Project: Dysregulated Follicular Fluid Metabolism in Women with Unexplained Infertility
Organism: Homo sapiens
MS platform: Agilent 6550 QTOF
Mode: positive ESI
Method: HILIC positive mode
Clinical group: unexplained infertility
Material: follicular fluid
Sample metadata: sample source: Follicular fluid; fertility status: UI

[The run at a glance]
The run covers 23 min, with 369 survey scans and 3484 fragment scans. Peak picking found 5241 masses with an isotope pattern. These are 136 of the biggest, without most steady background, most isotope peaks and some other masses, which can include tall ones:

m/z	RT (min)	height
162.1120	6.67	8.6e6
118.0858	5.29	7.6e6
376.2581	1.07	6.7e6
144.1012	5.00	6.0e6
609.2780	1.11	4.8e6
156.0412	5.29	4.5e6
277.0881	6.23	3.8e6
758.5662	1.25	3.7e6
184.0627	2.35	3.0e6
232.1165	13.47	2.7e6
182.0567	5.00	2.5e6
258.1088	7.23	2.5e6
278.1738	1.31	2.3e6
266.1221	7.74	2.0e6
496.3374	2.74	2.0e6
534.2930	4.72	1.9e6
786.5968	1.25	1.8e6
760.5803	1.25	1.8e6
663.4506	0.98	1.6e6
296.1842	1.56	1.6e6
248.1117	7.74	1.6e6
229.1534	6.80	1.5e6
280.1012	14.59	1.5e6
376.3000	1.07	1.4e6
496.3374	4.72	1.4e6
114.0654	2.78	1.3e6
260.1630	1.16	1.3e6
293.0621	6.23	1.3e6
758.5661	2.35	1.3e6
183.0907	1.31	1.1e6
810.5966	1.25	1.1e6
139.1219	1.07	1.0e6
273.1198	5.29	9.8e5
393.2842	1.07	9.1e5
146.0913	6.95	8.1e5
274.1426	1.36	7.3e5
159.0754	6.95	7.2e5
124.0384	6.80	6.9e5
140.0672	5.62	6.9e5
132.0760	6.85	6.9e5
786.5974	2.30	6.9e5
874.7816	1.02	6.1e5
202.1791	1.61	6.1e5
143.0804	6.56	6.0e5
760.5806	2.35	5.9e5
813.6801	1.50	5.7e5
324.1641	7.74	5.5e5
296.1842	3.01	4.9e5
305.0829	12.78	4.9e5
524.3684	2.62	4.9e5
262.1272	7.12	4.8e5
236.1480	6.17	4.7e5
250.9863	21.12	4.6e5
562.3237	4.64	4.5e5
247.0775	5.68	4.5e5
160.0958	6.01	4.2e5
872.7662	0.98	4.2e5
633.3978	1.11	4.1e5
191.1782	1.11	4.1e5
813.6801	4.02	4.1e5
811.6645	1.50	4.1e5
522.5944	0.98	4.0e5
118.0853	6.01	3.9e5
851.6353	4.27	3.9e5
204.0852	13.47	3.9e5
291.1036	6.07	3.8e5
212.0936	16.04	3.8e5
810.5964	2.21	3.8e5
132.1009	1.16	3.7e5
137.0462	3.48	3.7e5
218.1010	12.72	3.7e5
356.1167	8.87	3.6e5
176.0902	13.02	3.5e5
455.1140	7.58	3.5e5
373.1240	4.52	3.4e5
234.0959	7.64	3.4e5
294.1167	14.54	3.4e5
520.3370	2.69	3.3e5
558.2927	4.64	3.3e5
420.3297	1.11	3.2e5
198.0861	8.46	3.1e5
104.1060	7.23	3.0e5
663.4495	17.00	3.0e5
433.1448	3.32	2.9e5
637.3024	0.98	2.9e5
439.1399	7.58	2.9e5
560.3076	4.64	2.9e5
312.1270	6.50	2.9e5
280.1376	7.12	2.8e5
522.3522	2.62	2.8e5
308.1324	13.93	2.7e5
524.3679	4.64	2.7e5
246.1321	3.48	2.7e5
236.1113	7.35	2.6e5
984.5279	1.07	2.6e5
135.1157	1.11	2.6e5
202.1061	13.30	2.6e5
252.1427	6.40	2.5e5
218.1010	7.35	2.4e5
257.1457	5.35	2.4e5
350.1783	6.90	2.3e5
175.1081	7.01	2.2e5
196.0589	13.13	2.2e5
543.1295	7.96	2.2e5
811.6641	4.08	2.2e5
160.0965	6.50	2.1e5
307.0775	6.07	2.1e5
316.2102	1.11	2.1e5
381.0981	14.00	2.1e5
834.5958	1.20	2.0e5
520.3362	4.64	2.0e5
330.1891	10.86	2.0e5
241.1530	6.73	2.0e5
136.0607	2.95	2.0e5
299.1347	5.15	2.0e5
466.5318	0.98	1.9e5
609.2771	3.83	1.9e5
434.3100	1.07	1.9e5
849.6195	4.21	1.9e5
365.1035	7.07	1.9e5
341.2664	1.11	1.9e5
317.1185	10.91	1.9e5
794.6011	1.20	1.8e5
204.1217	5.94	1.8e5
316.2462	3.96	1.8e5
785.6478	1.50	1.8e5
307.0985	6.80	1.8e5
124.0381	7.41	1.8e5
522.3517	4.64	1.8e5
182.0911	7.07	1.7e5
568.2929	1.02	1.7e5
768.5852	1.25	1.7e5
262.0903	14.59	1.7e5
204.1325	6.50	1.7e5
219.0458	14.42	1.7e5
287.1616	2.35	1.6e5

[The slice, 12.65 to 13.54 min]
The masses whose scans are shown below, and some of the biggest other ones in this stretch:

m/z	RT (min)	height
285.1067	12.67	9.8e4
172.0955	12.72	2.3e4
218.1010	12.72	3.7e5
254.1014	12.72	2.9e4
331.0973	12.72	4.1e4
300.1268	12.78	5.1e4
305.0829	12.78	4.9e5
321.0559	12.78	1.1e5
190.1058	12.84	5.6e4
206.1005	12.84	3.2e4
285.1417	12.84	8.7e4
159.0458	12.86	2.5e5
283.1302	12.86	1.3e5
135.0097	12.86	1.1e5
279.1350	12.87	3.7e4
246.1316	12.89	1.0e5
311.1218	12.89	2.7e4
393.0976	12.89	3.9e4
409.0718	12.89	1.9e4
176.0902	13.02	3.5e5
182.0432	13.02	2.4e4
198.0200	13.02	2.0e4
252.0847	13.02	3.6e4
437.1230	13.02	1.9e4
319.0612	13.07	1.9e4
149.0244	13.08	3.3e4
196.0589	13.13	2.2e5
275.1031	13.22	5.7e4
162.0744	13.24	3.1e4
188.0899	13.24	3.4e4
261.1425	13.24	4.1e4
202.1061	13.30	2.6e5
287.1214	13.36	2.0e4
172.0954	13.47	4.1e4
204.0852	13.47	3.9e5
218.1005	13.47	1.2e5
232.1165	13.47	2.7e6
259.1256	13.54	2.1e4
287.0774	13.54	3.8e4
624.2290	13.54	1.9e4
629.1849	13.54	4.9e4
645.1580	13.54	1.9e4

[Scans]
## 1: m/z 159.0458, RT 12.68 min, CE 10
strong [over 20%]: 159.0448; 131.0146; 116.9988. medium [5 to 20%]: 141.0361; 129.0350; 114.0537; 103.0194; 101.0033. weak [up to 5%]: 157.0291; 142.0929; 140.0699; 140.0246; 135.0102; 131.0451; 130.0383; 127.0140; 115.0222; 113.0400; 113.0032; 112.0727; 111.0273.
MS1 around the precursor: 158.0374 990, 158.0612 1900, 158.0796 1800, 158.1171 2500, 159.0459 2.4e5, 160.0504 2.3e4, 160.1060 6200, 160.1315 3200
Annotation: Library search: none. No confident formula. Mass differences fit H2O to 141.0361, C2H4 to 131.0146, CH2O to 129.0350, C3H6 to 116.9988.

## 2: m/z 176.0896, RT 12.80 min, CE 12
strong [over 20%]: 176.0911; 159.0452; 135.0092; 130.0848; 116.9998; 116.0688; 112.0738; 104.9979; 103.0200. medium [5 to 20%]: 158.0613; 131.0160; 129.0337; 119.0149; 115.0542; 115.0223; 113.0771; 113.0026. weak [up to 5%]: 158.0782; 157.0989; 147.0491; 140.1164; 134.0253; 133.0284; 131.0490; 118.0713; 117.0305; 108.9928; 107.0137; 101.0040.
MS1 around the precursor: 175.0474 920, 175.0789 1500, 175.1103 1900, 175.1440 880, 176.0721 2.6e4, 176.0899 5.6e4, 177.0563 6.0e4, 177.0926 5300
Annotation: Ion formula probably C7H14NO4+. Some main peaks are unassigned, so the spectrum may be mixed.

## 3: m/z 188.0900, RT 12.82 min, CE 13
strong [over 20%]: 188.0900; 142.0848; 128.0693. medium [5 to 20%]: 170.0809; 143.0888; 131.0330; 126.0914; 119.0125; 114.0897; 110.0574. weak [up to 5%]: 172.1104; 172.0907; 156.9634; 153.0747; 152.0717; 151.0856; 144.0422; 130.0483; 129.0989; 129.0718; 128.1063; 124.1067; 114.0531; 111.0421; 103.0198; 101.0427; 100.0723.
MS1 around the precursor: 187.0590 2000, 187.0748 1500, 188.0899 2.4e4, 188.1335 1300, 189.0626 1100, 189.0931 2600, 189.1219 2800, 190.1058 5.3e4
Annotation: Ion C8H14NO4+, likely [M+H]+ of C8H13NO4; structure open. Likely class: Carboxylic acids and derivatives.
Peak formulas, by exact mass: m/z 188.0900 C8H14NO4+ (precursor) | m/z 142.0848 C7H12NO2+ loss of CH2O2 | m/z 131.0330 C5H7O4+ loss of C3H7N | m/z 130.0483 C5H8NO3+ loss of C3H6O | m/z 128.0693 C6H10NO2+ loss of C2H4O2 | m/z 114.0897 C6H12NO+ loss of C2H2O3

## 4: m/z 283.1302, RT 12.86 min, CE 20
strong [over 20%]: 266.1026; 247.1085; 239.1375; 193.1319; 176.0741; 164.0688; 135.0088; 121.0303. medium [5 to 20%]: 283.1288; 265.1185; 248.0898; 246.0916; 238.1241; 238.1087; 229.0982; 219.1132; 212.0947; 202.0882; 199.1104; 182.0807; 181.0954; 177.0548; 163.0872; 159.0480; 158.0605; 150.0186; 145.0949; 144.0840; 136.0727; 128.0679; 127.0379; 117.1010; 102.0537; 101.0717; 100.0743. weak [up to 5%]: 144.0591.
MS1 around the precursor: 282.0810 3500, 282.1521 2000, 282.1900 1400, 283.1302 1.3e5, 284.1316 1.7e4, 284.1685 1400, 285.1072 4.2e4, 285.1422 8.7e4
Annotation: Ion C10H23N2O5S+, likely [M+H]+ of C10H22N2O5S; structure open. This scan alone may not settle the call.
Peak formulas, by exact mass: m/z 283.1288 C10H23N2O5S+ (precursor) | m/z 266.1026 C10H20NO5S+ loss of NH3 | m/z 265.1185 C10H21N2O4S+ loss of H2O | m/z 247.1085 C10H19N2O3S+ loss of 2 H2O | m/z 238.1087 C9H20NO4S+ loss of CH3NO | m/z 229.0982 C10H17N2O2S+ loss of 3 H2O | m/z 219.1132 C9H19N2O2S+ loss of CH2O2 + H2O | m/z 212.0947 C10H16N2OS+• | m/z 202.0882 C9H16NO2S+ | m/z 181.0954 C9H13N2O2+ | m/z 164.0688 C9H10NO2+ | m/z 145.0949 C6H13N2O2+ | m/z 135.0088 C4H7O3S+ | m/z 127.0379 C6H7O3+ | m/z 121.0303 C4H9O2S+ | m/z 117.1010 C5H13N2O+ | m/z 102.0537 C4H8NO2+ | m/z 100.0743 C5H10NO+

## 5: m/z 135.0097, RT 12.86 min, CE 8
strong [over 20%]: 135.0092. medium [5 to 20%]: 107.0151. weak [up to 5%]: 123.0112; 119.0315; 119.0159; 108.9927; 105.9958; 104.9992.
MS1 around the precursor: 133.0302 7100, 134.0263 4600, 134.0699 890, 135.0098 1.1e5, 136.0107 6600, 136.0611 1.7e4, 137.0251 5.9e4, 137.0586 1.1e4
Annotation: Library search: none. No confident formula. Mass differences fit CO to 107.0151, CH2O to 104.9992.

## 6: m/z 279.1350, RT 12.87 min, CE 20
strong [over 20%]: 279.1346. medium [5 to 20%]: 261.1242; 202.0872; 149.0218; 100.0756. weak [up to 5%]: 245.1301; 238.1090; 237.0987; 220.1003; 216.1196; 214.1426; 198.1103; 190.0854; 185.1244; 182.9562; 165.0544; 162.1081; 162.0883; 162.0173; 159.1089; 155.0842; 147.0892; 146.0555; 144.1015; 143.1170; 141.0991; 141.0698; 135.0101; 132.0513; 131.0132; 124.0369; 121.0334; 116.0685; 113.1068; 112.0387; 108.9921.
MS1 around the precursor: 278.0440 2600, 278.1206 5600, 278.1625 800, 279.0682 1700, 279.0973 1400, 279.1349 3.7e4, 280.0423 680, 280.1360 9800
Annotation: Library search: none. Tentative formulas, best first: C11H23N2O4S+ 0.59. If right, neutral C11H22N2O4S, [M+H]+. Under C11H23N2O4S+: assigned ions: 261.1242 C11H21N2O3S+, 238.1090 C9H20NO4S+, 214.1426 C11H20NO3+, 202.0872 C9H16NO2S+, 198.1103 C10H16NO3+, 149.0218 C8H5O3+, 147.0892 C9H11N2+, 143.1170 C7H15N2O+, 135.0101 C4H7O3S+, 116.0685 C5H10NO2+, 113.1068 C6H13N2+, 112.0387 C5H6NO2+, 100.0756 C5H10NO+. Mass differences fit H2O to 261.1242.

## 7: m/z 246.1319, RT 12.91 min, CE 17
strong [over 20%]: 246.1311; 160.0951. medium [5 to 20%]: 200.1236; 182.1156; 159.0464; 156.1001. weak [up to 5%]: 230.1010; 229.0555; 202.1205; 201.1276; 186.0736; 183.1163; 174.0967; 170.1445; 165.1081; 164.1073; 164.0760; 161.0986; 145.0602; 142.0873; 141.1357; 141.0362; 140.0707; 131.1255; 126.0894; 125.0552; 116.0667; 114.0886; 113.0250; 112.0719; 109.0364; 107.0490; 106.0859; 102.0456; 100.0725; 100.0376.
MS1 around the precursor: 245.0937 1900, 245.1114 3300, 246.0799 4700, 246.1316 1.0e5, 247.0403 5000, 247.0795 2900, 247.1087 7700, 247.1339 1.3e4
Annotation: Ion formula probably C11H20NO5+.
Peak formulas, by exact mass: m/z 246.1311 C11H20NO5+ (precursor) | m/z 186.0736 C8H12NO4+ loss of C3H8O | m/z 182.1156 C10H16NO2+ loss of CH2O2 + H2O | m/z 160.0951 C7H14NO3+ loss of C4H6O2 | m/z 156.1001 C8H14NO2+ loss of C3H6O3 | m/z 126.0894 C7H12NO+ | m/z 107.0490 C7H7O+ | m/z 106.0859 C4H12NO2+ | m/z 100.0376 C4H6NO2+

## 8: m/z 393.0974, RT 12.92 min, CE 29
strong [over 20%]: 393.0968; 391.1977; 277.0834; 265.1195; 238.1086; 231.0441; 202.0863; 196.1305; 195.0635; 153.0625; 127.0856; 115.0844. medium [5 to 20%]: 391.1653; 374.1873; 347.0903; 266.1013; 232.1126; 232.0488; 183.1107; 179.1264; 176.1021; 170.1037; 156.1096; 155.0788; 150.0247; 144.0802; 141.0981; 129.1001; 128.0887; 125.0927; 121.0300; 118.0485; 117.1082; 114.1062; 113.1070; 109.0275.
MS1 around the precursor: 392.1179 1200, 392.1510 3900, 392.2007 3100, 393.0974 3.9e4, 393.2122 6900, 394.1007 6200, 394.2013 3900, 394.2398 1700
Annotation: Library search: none. No confident formula. Mass differences fit CH2O2 to 347.0903, C6H10O5 to 231.0441. Small ions: 127.0856 C6H11N2O+, 118.0485 C4H8NO3+, 109.0275 C6H5O2+.

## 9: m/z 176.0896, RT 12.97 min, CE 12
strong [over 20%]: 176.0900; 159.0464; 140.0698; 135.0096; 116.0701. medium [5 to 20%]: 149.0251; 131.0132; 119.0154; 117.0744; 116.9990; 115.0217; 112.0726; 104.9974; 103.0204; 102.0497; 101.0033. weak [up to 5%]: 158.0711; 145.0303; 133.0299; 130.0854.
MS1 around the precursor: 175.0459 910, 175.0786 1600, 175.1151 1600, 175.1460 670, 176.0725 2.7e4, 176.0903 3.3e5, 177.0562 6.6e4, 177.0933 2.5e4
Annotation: Ion formula probably C7H14NO4+.

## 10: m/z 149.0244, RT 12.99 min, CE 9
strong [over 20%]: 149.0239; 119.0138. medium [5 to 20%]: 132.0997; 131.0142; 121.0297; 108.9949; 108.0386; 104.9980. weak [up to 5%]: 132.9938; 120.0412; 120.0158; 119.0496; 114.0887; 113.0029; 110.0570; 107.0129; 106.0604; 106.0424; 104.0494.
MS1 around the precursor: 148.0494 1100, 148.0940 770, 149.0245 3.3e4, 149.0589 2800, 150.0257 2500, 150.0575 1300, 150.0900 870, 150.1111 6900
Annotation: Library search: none. No confident formula. Mass differences fit H2O to 131.0142, CO to 121.0297, CH2O to 119.0138, C2H2O to 107.0129.

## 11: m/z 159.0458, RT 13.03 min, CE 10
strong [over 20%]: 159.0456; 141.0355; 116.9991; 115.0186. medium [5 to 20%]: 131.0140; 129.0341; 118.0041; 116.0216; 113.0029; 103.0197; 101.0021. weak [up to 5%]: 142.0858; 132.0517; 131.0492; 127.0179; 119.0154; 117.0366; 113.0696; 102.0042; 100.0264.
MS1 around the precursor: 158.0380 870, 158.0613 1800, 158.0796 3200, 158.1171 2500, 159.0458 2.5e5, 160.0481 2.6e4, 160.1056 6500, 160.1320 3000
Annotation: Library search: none. No confident formula. Mass differences fit H2O to 141.0355, C2H4 to 131.0140, CH2O to 129.0341, C3H6 to 116.9991. Small ions: 113.0696 C5H9N2O+.

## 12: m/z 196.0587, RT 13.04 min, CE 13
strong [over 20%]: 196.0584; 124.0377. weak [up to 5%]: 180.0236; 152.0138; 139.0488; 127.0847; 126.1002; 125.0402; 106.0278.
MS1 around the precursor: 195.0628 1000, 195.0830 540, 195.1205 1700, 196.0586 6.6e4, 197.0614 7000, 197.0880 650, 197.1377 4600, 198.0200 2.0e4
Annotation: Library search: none. Tentative formulas, best first: C9H10NO4+ 0.69. Under C9H10NO4+: assigned product ions: 124.0377 C6H6NO2+, 106.0278 C6H4NO+.

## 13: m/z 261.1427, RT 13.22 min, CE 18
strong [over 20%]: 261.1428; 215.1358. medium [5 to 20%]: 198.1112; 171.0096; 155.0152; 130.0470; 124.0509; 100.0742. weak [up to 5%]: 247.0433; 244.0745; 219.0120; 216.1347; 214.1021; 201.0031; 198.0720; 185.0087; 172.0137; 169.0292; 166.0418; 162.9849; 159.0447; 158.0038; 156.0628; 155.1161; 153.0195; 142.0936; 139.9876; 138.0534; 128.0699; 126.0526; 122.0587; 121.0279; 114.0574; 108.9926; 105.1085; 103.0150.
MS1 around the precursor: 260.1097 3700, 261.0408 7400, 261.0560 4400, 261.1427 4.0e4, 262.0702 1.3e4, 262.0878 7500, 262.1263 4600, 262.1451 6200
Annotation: Ion formula probably C11H21N2O5+. This spectrum alone may not be enough to confirm it.

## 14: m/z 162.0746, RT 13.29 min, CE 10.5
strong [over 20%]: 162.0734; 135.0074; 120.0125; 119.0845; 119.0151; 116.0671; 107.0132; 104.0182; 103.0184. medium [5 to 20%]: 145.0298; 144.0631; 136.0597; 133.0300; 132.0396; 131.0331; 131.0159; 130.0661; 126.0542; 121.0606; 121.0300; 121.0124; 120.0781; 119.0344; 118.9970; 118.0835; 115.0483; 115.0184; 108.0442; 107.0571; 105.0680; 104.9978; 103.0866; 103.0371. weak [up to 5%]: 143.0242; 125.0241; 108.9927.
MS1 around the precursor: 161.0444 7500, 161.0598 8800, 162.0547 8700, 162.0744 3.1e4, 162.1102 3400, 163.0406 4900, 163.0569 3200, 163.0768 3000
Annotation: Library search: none. No confident formula. Mass differences fit H2O to 144.0631, CH5N to 131.0331, 2 H2O to 126.0542, 3 H2O to 108.0442. Small ions: 119.0344 C5H3N4+.

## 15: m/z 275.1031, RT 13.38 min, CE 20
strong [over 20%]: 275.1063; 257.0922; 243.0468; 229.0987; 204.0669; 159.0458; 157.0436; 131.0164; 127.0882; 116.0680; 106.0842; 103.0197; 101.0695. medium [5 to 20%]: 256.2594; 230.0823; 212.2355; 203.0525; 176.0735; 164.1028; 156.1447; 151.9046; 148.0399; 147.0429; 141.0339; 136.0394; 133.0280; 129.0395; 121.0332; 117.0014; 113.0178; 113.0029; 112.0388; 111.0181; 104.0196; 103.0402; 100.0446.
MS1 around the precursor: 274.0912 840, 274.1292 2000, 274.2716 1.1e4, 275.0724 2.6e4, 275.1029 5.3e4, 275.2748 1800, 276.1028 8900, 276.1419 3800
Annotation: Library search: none. No confident formula. Mass differences fit H2O to 257.0922, CH3NO to 230.0823. Small ions: 111.0181 C4H3N2O2+, 101.0695 C4H9N2O+.

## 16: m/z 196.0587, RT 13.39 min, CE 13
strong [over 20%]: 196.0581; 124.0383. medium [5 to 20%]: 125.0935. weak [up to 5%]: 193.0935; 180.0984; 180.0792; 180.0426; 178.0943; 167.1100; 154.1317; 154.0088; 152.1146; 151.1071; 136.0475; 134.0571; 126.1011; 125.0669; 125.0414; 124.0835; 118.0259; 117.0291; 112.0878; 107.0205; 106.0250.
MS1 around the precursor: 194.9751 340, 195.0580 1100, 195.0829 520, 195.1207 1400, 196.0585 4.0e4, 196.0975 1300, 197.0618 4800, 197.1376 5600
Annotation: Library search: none. No confident formula. Small ions: 124.0383 C6H6NO2+.

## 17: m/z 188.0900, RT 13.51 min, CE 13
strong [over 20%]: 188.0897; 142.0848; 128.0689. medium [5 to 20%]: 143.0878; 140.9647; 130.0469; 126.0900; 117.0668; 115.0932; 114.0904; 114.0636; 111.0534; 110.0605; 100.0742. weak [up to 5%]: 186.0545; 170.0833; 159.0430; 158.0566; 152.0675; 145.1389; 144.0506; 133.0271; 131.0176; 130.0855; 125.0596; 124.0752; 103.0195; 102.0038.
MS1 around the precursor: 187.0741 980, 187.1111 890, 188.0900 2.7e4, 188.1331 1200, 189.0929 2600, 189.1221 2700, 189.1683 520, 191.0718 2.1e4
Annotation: Ion formula probably C8H14NO4+. This spectrum alone may not be enough to confirm it.
Peak formulas, by exact mass: m/z 188.0897 C8H14NO4+ (precursor) | m/z 142.0848 C7H12NO2+ loss of CH2O2 | m/z 128.0689 C6H10NO2+ loss of C2H4O2 | m/z 126.0900 C7H12NO+ loss of CH2O3 | m/z 124.0752 C7H10NO+ loss of CH2O2 + H2O | m/z 114.0904 C6H12NO+ loss of C2H2O3 | m/z 100.0742 C5H10NO+ loss of C3H4O3
Chance of each structure for C8H13NO4 [M+H]+: 0.31 1-(2-carboxyethyl)pyrrolidine-2-carboxylic acid, O=C(O)CCN1CCCC1C(=O)O | 0.69 something else

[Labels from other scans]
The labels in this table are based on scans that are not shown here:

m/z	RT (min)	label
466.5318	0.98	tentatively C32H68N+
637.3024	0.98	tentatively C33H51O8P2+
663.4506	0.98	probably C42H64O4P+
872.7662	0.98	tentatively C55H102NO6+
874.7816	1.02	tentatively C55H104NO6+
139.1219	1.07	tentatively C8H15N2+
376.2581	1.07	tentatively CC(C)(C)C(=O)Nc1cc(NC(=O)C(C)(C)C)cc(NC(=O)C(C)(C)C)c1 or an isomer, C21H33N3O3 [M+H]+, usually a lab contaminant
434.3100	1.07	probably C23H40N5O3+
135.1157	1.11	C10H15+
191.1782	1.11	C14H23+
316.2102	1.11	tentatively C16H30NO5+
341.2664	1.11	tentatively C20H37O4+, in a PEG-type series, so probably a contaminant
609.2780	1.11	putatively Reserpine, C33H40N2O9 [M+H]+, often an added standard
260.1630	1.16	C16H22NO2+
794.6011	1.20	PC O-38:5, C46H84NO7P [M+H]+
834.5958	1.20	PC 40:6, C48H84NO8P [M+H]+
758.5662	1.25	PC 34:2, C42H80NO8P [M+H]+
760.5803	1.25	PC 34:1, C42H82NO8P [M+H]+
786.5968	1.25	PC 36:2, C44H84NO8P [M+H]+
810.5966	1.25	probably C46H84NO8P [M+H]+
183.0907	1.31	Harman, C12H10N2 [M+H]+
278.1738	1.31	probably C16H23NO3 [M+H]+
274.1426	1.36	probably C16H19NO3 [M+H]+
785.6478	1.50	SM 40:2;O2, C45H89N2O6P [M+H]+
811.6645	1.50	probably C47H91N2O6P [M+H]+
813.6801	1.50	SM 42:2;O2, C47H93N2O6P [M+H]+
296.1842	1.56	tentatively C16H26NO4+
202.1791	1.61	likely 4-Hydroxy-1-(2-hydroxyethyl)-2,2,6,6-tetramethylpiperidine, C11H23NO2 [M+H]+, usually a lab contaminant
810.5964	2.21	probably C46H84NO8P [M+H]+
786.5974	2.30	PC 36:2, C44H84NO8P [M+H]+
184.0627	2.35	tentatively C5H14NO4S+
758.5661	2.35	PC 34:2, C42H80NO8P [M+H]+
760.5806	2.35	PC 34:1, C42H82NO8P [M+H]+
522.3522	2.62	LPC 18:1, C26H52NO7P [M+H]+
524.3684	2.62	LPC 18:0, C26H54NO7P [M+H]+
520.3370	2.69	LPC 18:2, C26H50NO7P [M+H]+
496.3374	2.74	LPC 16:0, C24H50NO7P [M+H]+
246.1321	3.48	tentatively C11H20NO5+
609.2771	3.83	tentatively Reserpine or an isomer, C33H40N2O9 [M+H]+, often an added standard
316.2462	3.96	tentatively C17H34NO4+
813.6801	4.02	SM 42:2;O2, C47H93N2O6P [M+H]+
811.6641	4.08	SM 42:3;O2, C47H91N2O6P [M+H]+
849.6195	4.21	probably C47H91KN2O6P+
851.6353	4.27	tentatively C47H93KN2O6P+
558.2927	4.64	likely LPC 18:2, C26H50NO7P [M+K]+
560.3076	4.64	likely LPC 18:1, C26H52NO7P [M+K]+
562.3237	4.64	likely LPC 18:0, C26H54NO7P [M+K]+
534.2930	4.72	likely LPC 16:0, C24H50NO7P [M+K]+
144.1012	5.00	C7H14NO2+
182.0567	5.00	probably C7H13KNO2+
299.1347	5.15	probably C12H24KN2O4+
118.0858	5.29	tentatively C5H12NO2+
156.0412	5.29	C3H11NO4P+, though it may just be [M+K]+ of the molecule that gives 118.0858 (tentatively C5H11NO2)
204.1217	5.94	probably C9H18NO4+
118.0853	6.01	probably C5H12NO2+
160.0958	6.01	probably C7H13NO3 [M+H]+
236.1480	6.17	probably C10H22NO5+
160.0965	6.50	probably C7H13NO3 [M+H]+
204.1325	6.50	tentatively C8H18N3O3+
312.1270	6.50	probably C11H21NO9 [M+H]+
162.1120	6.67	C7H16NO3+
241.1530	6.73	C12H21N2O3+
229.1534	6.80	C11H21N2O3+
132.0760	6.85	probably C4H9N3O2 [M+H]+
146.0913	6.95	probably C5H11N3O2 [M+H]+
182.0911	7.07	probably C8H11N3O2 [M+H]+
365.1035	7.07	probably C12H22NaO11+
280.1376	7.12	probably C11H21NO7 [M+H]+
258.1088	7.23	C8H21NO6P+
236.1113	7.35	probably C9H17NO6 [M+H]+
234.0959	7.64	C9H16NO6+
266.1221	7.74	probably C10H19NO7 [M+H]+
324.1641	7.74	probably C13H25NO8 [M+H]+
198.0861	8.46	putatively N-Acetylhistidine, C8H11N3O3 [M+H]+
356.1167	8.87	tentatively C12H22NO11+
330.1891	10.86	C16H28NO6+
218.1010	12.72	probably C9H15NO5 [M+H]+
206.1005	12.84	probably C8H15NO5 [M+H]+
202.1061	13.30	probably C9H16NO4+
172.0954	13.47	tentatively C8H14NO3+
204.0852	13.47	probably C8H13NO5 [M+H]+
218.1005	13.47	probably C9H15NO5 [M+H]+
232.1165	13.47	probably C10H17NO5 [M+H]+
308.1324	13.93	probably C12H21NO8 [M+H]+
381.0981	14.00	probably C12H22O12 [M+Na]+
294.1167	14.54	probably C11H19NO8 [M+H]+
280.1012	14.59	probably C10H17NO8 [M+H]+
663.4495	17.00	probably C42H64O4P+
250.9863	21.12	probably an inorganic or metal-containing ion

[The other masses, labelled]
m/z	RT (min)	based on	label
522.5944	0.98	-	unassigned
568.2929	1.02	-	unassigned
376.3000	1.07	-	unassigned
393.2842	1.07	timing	probably [M+NH4]+ of the molecule that gives 376.2581 (C21H33N3O3), usually a lab contaminant
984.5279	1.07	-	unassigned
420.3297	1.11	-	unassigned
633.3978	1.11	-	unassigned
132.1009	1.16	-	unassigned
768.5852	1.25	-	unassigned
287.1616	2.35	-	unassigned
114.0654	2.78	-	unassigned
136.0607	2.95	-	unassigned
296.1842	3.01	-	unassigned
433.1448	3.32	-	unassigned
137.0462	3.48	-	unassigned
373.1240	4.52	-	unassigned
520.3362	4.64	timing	probably [M+H]+ of the molecule that gives 558.2927 (likely LPC 18:2)
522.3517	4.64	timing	probably [M+H]+ of the molecule that gives 560.3076 (likely LPC 18:1)
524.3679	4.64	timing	probably [M+H]+ of the molecule that gives 562.3237 (likely LPC 18:0)
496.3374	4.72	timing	probably [M+H]+ of the molecule that gives 534.2930 (likely LPC 16:0)
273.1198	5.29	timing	probably [2M+K]+ of the molecule that gives 118.0858 (tentatively C5H11NO2)
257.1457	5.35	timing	probably [2M+Na]+ of the molecule that gives 118.0858 (tentatively C5H11NO2)
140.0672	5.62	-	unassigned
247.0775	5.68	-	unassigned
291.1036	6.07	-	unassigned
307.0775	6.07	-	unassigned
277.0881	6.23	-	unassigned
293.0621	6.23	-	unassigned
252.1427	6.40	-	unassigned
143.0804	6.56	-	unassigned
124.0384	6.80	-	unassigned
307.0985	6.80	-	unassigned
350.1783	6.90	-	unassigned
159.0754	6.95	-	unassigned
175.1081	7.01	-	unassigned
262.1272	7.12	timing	probably [M+H-H2O]+ of the molecule that gives 280.1376 (C11H21NO7)
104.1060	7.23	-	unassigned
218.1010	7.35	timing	probably [M+H-H2O]+ of the molecule that gives 236.1113 (C9H17NO6)
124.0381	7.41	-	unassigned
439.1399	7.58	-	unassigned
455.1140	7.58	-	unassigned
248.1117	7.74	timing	probably [M+H-H2O]+ of the molecule that gives 266.1221 (C10H19NO7)
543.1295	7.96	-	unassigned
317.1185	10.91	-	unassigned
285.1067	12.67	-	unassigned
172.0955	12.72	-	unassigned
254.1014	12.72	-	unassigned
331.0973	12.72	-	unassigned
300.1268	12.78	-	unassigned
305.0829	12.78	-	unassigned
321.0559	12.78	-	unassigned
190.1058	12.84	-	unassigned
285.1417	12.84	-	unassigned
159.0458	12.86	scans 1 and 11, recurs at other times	unassigned (perhaps background, or a peak's tail)
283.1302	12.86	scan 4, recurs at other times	probably C10H22N2O5S [M+H]+ (perhaps background, or a peak's tail)
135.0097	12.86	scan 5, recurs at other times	unassigned (perhaps background, or a peak's tail)
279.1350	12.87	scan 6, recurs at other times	unassigned (perhaps background, or a peak's tail)
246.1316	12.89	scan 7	tentatively C11H20NO5+
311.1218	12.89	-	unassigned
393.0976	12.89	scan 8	unassigned
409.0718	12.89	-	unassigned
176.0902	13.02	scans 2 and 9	tentatively C7H14NO4+ (the spectrum may be mixed)
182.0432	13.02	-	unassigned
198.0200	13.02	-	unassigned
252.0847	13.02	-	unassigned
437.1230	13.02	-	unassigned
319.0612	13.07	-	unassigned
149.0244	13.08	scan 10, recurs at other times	unassigned (perhaps background, or a peak's tail)
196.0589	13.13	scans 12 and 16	unassigned
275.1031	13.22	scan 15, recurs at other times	unassigned (perhaps background, or a peak's tail)
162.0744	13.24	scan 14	unassigned
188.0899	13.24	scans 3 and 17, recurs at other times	probably C8H13NO4 [M+H]+ (perhaps background, or a peak's tail)
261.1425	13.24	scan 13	tentatively C11H21N2O5+
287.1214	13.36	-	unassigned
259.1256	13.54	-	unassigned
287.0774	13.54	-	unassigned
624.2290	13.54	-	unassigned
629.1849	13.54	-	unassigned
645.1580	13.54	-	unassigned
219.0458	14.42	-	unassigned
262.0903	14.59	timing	probably [M+H-H2O]+ of the molecule that gives 280.1012 (C10H17NO8)
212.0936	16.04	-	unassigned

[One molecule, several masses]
- At 1.07 min, 2 masses probably come from one molecule, tentatively CC(C)(C)C(=O)Nc1cc(NC(=O)C(C)(C)C)cc(NC(=O)C(C)(C)C)c1 or an isomer (C21H33N3O3), usually a lab contaminant: 376.2581 [M+H]+ and 393.2842 [M+NH4]+.
- At 4.64 min, 2 masses probably come from one molecule, likely LPC 18:0 (C26H54NO7P): 562.3237 [M+K]+ and 524.3679 [M+H]+.
- At 4.64 min, 2 masses probably come from one molecule, likely LPC 18:2 (C26H50NO7P): 558.2927 [M+K]+ and 520.3362 [M+H]+.
- At 4.64 min, 2 masses probably come from one molecule, likely LPC 18:1 (C26H52NO7P): 560.3076 [M+K]+ and 522.3517 [M+H]+.
- At 4.72 min, 2 masses probably come from one molecule, likely LPC 16:0 (C24H50NO7P): 534.2930 [M+K]+ and 496.3374 [M+H]+.
- At 5.29 min, 3 masses probably come from one molecule, C5H11NO2: 118.0858 [M+H]+, 257.1457 [2M+Na]+ and 273.1198 [2M+K]+.
- At 7.12 min, 2 masses probably come from one molecule, C11H21NO7: 280.1376 [M+H]+ and 262.1272 [M+H-H2O]+.
- At 7.35 min, 2 masses probably come from one molecule, C9H17NO6: 236.1113 [M+H]+ and 218.1010 [M+H-H2O]+.
- At 7.74 min, 2 masses probably come from one molecule, C10H19NO7: 266.1221 [M+H]+ and 248.1117 [M+H-H2O]+.
- At 14.59 min, 2 masses probably come from one molecule, C10H17NO8: 280.1012 [M+H]+ and 262.0903 [M+H-H2O]+.